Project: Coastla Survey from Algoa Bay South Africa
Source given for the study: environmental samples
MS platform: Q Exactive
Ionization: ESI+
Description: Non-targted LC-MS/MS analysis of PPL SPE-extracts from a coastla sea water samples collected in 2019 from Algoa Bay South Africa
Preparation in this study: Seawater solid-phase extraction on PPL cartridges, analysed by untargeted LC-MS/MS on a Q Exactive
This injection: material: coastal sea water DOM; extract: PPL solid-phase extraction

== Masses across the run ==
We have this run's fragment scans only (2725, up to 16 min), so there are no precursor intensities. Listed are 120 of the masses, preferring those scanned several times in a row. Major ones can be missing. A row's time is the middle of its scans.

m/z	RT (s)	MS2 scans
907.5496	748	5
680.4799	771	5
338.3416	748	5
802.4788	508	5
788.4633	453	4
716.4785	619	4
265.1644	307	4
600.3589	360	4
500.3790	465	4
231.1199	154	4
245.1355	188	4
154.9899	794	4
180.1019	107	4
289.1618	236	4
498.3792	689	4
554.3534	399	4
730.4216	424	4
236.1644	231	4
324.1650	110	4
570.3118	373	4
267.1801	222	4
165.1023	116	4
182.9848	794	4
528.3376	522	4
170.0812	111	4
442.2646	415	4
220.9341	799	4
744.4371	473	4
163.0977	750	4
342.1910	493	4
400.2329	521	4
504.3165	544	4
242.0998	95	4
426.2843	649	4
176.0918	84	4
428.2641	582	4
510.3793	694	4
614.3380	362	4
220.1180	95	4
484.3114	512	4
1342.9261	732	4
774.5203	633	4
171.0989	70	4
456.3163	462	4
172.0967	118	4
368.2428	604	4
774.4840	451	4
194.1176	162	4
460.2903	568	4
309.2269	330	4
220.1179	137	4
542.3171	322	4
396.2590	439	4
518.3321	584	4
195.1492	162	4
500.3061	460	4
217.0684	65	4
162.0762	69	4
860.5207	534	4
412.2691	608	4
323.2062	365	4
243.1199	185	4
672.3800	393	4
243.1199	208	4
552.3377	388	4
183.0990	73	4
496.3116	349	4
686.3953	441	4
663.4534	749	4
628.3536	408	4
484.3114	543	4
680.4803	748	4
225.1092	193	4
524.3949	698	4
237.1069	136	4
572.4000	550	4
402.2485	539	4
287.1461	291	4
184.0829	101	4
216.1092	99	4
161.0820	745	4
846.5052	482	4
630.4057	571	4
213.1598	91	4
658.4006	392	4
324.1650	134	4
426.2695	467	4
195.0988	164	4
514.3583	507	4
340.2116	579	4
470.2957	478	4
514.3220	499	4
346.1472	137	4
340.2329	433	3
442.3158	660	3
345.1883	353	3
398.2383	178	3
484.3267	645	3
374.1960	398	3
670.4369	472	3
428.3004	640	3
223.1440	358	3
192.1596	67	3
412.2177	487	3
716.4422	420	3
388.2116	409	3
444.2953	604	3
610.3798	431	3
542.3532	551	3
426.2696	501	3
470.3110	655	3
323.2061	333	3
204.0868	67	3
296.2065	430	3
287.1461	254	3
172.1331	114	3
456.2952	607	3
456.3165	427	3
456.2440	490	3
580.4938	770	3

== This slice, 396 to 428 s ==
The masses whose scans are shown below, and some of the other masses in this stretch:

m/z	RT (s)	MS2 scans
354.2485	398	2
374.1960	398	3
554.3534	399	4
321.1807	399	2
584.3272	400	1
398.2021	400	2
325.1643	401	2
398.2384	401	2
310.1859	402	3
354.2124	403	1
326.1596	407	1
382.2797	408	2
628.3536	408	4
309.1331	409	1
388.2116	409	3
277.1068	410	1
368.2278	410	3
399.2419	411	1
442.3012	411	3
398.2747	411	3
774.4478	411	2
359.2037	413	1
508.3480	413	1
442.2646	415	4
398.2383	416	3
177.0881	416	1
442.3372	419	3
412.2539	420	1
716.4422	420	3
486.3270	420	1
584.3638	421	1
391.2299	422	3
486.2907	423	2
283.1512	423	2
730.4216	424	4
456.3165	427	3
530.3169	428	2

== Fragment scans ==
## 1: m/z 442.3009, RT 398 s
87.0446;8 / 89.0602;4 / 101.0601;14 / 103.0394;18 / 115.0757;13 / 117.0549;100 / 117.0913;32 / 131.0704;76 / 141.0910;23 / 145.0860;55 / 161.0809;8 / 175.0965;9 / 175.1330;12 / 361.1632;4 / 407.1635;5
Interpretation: Best ion formula, uncertain: C20H44NO9+.
Peak formulas, by exact mass: m/z 175.1330 C9H19O3+; m/z 175.0965 C8H15O4+; m/z 161.0809 C7H13O4+; m/z 145.0860 C7H13O3+; m/z 141.0910 C8H13O2+; m/z 131.0704 C6H11O3+; m/z 117.0913 C6H13O2+; m/z 117.0549 C5H9O3+; m/z 115.0757 C6H11O2+; m/z 103.0394 C4H7O3+; m/z 101.0601 C5H9O2+; m/z 89.0602 C4H9O2+; m/z 87.0446 C4H7O2+

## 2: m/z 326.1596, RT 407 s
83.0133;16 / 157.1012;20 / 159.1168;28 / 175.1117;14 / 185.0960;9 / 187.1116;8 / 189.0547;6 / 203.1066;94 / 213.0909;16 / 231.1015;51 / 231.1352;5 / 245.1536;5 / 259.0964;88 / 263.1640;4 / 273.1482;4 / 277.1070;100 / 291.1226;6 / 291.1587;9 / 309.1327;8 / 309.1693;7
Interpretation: C16H24NO6+; most likely C16H20O6 as [M+NH4]+. No structure assigned.
Ranked candidates for C16H20O6 [M+NH4]+: COC1OC(=O)CC2C3CCCC4(C)C(=O)OC(C34)C3OC123, p=23%; COC1OC(=O)C=C2C3CCCC4(C)C(=O)OC(C(O)C21)C34, p=3%; other, p=74%
Peak formulas, by exact mass: m/z 309.1327 C16H21O6+ loss of NH3; m/z 291.1226 C16H19O5+ loss of H2O + NH3; m/z 277.1070 C15H17O5+; m/z 259.0964 C15H15O4+; m/z 231.1015 C14H15O3+; m/z 213.0909 C14H13O2+; m/z 203.1066 C13H15O2+; m/z 187.1116 C13H15O+; m/z 185.0960 C13H13O+; m/z 175.1117 C12H15O+; m/z 159.1168 C12H15+; m/z 157.1012 C12H13+; m/z 83.0133 C4H3O2+

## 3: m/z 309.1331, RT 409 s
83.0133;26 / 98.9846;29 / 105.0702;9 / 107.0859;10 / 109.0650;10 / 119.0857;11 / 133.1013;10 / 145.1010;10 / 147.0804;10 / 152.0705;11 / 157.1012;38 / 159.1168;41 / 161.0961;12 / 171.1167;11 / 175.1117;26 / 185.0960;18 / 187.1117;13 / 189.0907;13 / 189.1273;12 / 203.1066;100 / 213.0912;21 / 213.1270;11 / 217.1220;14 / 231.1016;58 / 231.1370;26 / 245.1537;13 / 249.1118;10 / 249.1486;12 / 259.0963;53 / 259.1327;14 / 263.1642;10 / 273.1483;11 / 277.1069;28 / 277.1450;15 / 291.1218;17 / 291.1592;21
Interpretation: Elutes with scan 2, and the two masses fit one molecule, C16H20O6, as [M+NH4]+ there and [M+H]+ here. So this ion is probably C16H21O6+.
Peak formulas, by exact mass: m/z 277.1069 C15H17O5+ loss of CH4O; m/z 259.0963 C15H15O4+; m/z 249.1118 C14H17O4+ loss of C2H4O2; m/z 231.1016 C14H15O3+ loss of C2H6O3; m/z 217.1220 C14H17O2+ loss of C2H4O4; m/z 213.1270 C15H17O+ loss of CH4O5; m/z 213.0912 C14H13O2+; m/z 203.1066 C13H15O2+; m/z 189.1273 C13H17O+; m/z 189.0907 C12H13O2+; m/z 187.1117 C13H15O+; m/z 185.0960 C13H13O+; m/z 175.1117 C12H15O+; m/z 171.1167 C13H15+; m/z 161.0961 C11H13O+; m/z 159.1168 C12H15+; m/z 157.1012 C12H13+; m/z 147.0804 C10H11O+; m/z 145.1010 C11H13+; m/z 133.1013 C10H13+; m/z 119.0857 C9H11+; m/z 109.0650 C7H9O+; m/z 107.0859 C8H11+; m/z 105.0702 C8H9+; m/z 83.0133 C4H3O2+

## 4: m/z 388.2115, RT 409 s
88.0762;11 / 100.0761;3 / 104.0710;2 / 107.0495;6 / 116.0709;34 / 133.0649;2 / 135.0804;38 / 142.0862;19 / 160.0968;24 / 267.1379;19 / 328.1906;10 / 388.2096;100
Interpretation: Tentative formulas, best first: C22H30NO5+, score 0.87. Assuming C22H30NO5+: peaks explained: 328.1906 C20H26NO3+, 267.1379 C18H19O2+, 160.0968 C7H14NO3+, 142.0862 C7H12NO2+, 135.0804 C9H11O+, 133.0649 C9H9O+, 116.0709 C5H10NO2+, 107.0495 C7H7O+, 104.0710 C4H10NO2+, 100.0761 C5H10NO+, 88.0762 C4H10NO+. Losses from the precursor: C2H4O2 to 328.1906.

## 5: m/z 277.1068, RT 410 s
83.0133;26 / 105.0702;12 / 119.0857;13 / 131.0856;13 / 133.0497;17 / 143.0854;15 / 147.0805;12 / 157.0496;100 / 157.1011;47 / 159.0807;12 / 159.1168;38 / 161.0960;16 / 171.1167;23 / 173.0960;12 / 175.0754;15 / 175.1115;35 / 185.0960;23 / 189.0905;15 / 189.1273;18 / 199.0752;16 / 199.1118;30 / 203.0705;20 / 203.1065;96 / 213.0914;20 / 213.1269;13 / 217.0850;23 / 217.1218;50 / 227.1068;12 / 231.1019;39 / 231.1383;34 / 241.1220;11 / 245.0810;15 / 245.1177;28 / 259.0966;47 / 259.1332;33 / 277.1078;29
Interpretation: Composition C15H17O5+; not identified further.
Peak formulas, by exact mass: m/z 277.1078 C15H17O5+ (precursor); m/z 259.0966 C15H15O4+ loss of H2O; m/z 245.0810 C14H13O4+ loss of CH4O; m/z 231.1019 C14H15O3+ loss of CH2O2; m/z 213.0914 C14H13O2+ loss of CH2O2 + H2O; m/z 203.1065 C13H15O2+ loss of C2H2O3; m/z 203.0705 C12H11O3+ loss of C3H6O2; m/z 199.1118 C14H15O+ loss of CH2O4; m/z 199.0752 C13H11O2+ loss of C2H6O3; m/z 189.1273 C13H17O+ loss of C2O4; m/z 189.0905 C12H13O2+ loss of C3H4O3; m/z 185.0960 C13H13O+ loss of C2H4O4; m/z 175.1115 C12H15O+; m/z 175.0754 C11H11O2+; m/z 173.0960 C12H13O+; m/z 171.1167 C13H15+; m/z 161.0960 C11H13O+; m/z 159.1168 C12H15+; m/z 159.0807 C11H11O+; m/z 157.1011 C12H13+; m/z 157.0496 C7H9O4+; m/z 147.0805 C10H11O+; m/z 143.0854 C11H11+; m/z 133.0497 C5H9O4+; m/z 131.0856 C10H11+; m/z 119.0857 C9H11+; m/z 105.0702 C8H9+; m/z 83.0133 C4H3O2+

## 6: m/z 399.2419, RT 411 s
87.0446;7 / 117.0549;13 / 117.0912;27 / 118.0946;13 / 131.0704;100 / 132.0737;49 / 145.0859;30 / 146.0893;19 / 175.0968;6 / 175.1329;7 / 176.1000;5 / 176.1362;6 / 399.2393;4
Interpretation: C17H36NO9+; most likely C17H32O9 as [M+NH4]+. No structure assigned. The selected precursor is its M+1 isotope peak.

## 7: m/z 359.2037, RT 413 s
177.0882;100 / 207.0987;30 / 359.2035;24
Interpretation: Composition C14H27N6O5+; not identified further. Likely class: Organonitrogen compounds.
Peak formulas, by exact mass: m/z 359.2035 C14H27N6O5+ (precursor); m/z 177.0882 C7H9N6+

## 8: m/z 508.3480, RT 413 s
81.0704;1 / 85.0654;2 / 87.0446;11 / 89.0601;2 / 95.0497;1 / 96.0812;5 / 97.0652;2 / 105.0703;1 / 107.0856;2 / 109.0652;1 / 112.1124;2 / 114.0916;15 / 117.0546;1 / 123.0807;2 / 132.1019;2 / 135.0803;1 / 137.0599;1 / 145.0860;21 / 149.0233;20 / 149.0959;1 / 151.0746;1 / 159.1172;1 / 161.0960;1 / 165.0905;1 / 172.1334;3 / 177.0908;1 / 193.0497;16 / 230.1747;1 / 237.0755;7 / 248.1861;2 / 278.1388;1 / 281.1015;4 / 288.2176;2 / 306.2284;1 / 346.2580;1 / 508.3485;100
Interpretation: Small ions: 172.1334 C9H18NO2+, 159.1172 C12H15+, 149.0959 C10H13O+, 145.0860 C7H13O3+, 137.0599 C8H9O2+, 135.0803 C9H11O+, 132.1019 C6H14NO2+, 123.0807 C8H11O+, 117.0546 C5H9O3+, 114.0916 C6H12NO+, 112.1124 C7H14N+, 109.0652 C7H9O+, 107.0856 C8H11+, 105.0703 C8H9+, 97.0652 C6H9O+, 96.0812 C6H10N+, 95.0497 C6H7O+, 89.0601 C4H9O2+, 81.0704 C6H9+.

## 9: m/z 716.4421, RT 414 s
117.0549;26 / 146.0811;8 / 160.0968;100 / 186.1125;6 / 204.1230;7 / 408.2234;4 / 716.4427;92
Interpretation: Best ion formula, uncertain: C33H66NO15+. This ion alone may not settle the call.
Peak formulas, by exact mass: m/z 716.4427 C33H66NO15+ (precursor); m/z 408.2234 C18H34NO9+; m/z 204.1230 C9H18NO4+; m/z 186.1125 C9H16NO3+; m/z 160.0968 C7H14NO3+; m/z 146.0811 C6H12NO3+; m/z 117.0549 C5H9O3+

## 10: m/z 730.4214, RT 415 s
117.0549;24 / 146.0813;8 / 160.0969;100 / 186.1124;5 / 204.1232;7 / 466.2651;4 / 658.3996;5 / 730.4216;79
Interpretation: Tentative formulas, best first: C33H64NO16+, score 0.86. Assuming C33H64NO16+: fragment formulas: 658.3996 C30H60NO14+, 466.2651 C21H40NO10+, 204.1232 C9H18NO4+, 186.1124 C9H16NO3+, 160.0969 C7H14NO3+, 146.0813 C6H12NO3+, 117.0549 C5H9O3+.

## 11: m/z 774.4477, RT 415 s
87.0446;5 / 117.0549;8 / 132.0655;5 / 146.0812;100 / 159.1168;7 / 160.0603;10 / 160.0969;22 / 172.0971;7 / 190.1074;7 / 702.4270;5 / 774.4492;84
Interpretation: Small ions: 172.0971 C8H14NO3+, 160.0969 C7H14NO3+, 160.0603 C6H10NO4+, 159.1168 C12H15+, 146.0812 C6H12NO3+, 132.0655 C5H10NO3+, 117.0549 C5H9O3+.

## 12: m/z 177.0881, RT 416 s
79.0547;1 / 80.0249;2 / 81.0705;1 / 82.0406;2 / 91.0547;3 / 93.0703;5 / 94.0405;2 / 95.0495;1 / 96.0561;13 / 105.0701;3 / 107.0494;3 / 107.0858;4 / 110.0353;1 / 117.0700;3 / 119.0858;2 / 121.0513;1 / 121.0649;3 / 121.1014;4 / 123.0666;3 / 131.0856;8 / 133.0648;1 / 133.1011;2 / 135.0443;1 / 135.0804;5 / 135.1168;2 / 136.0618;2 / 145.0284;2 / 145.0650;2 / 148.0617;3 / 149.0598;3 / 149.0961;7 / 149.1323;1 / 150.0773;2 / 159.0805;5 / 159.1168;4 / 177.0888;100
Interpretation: Losses from the precursor: HCN to 150.0773. Small ions: 150.0773 C6H8N5+, 148.0617 C6H6N5+, 136.0618 C5H6N5+, 135.0804 C9H11O+, 123.0666 C5H7N4+, 121.1014 C9H13+, 121.0649 C8H9O+, 121.0513 C5H5N4+, 110.0353 C4H4N3O+, 107.0858 C8H11+, 107.0494 C7H7O+, 105.0701 C8H9+, 96.0561 C4H6N3+, 95.0495 C6H7O+, 94.0405 C4H4N3+, 93.0703 C7H9+, 79.0547 C6H7+.

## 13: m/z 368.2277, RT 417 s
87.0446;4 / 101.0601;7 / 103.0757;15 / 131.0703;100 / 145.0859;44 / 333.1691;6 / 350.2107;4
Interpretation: C16H34NO8+; most likely C16H30O8 as [M+NH4]+. No structure assigned.
Peak formulas, by exact mass: m/z 145.0859 C7H13O3+; m/z 131.0703 C6H11O3+; m/z 103.0757 C5H11O2+; m/z 101.0601 C5H9O2+; m/z 87.0446 C4H7O2+

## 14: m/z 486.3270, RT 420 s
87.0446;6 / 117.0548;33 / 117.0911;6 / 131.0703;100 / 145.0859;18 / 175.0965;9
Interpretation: C22H48NO10+; most likely C22H44O10 as [M+NH4]+. No structure assigned. Likely class: Carboxylic acids and derivatives.
Ranked candidates for C22H44O10 [M+NH4]+: COCCOCCOCCOCCOCCOCCOCCOCCC(=O)OC(C)(C)C, p=16%; CCCCOCCOCCOCCOCCOCCOCCOCCOCCC(=O)OC, p=11%; CCOC(=O)CCOCCOCCOCCOCCOCCOCCOCCOC(C)C, p=5%; other, p=68%
Peak formulas, by exact mass: m/z 175.0965 C8H15O4+; m/z 145.0859 C7H13O3+; m/z 131.0703 C6H11O3+; m/z 117.0911 C6H13O2+; m/z 117.0548 C5H9O3+; m/z 87.0446 C4H7O2+

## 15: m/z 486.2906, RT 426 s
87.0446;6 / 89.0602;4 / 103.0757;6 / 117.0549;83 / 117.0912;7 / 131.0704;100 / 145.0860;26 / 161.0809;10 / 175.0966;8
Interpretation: C21H44NO11+; most likely C21H40O11 as [M+NH4]+. No structure assigned. Likely class: Carboxylic acids and derivatives.
Ranked candidates for C21H40O11 [M+NH4]+: CCOC(=O)CCOCCOCCOCCOCCOCCOCCOCCC(=O)OC, p=5%; COC(=O)COCCOCCOCCOCCOCCOCCOCC(=O)OC(C)(C)C, p=5%; other, p=90%
Peak formulas, by exact mass: m/z 175.0966 C8H15O4+; m/z 161.0809 C7H13O4+; m/z 145.0860 C7H13O3+; m/z 131.0704 C6H11O3+; m/z 117.0912 C6H13O2+; m/z 117.0549 C5H9O3+; m/z 103.0757 C5H11O2+; m/z 89.0602 C4H9O2+; m/z 87.0446 C4H7O2+

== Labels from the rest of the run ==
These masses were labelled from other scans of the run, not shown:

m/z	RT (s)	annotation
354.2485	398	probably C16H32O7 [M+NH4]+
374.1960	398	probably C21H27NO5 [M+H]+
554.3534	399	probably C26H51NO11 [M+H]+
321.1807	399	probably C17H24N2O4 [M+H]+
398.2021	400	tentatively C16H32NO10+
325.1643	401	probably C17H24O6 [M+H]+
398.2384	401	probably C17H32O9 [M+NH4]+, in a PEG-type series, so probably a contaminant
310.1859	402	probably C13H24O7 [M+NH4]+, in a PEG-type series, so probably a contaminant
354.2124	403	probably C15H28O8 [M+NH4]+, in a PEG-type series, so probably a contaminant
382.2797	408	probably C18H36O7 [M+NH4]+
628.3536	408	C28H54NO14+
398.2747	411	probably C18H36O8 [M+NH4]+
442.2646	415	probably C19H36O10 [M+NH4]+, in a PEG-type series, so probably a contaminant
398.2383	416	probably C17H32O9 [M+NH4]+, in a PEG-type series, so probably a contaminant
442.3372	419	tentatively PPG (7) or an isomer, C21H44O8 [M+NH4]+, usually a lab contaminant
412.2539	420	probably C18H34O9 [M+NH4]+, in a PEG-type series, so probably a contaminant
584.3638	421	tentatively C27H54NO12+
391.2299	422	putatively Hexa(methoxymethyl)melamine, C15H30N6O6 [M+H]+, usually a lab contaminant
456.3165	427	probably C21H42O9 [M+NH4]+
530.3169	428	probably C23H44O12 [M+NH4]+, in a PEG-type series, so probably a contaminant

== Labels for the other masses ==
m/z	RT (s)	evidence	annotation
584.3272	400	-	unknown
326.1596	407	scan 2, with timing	probably [M+NH4]+ of the molecule that gives 309.1331 (C16H20O6)
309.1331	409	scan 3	probably C16H20O6 [M+H]+
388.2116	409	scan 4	unknown
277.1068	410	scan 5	C15H17O5+
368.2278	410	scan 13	probably C16H30O8 [M+NH4]+, in a PEG-type series, so probably a contaminant
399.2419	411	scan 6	perhaps an isotope peak of C17H36NO9+
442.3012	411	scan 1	tentatively C20H44NO9+
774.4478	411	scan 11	unknown
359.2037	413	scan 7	C14H27N6O5+
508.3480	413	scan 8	unknown
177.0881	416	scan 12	unknown
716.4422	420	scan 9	tentatively C33H66NO15+
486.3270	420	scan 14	probably C22H44O10 [M+NH4]+
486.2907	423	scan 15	probably C21H40O11 [M+NH4]+, in a PEG-type series, so probably a contaminant
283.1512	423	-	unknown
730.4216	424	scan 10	unknown

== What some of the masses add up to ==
- At 409 s, 2 masses probably come from one molecule, C16H20O6: 309.1331 [M+H]+ and 326.1596 [M+NH4]+.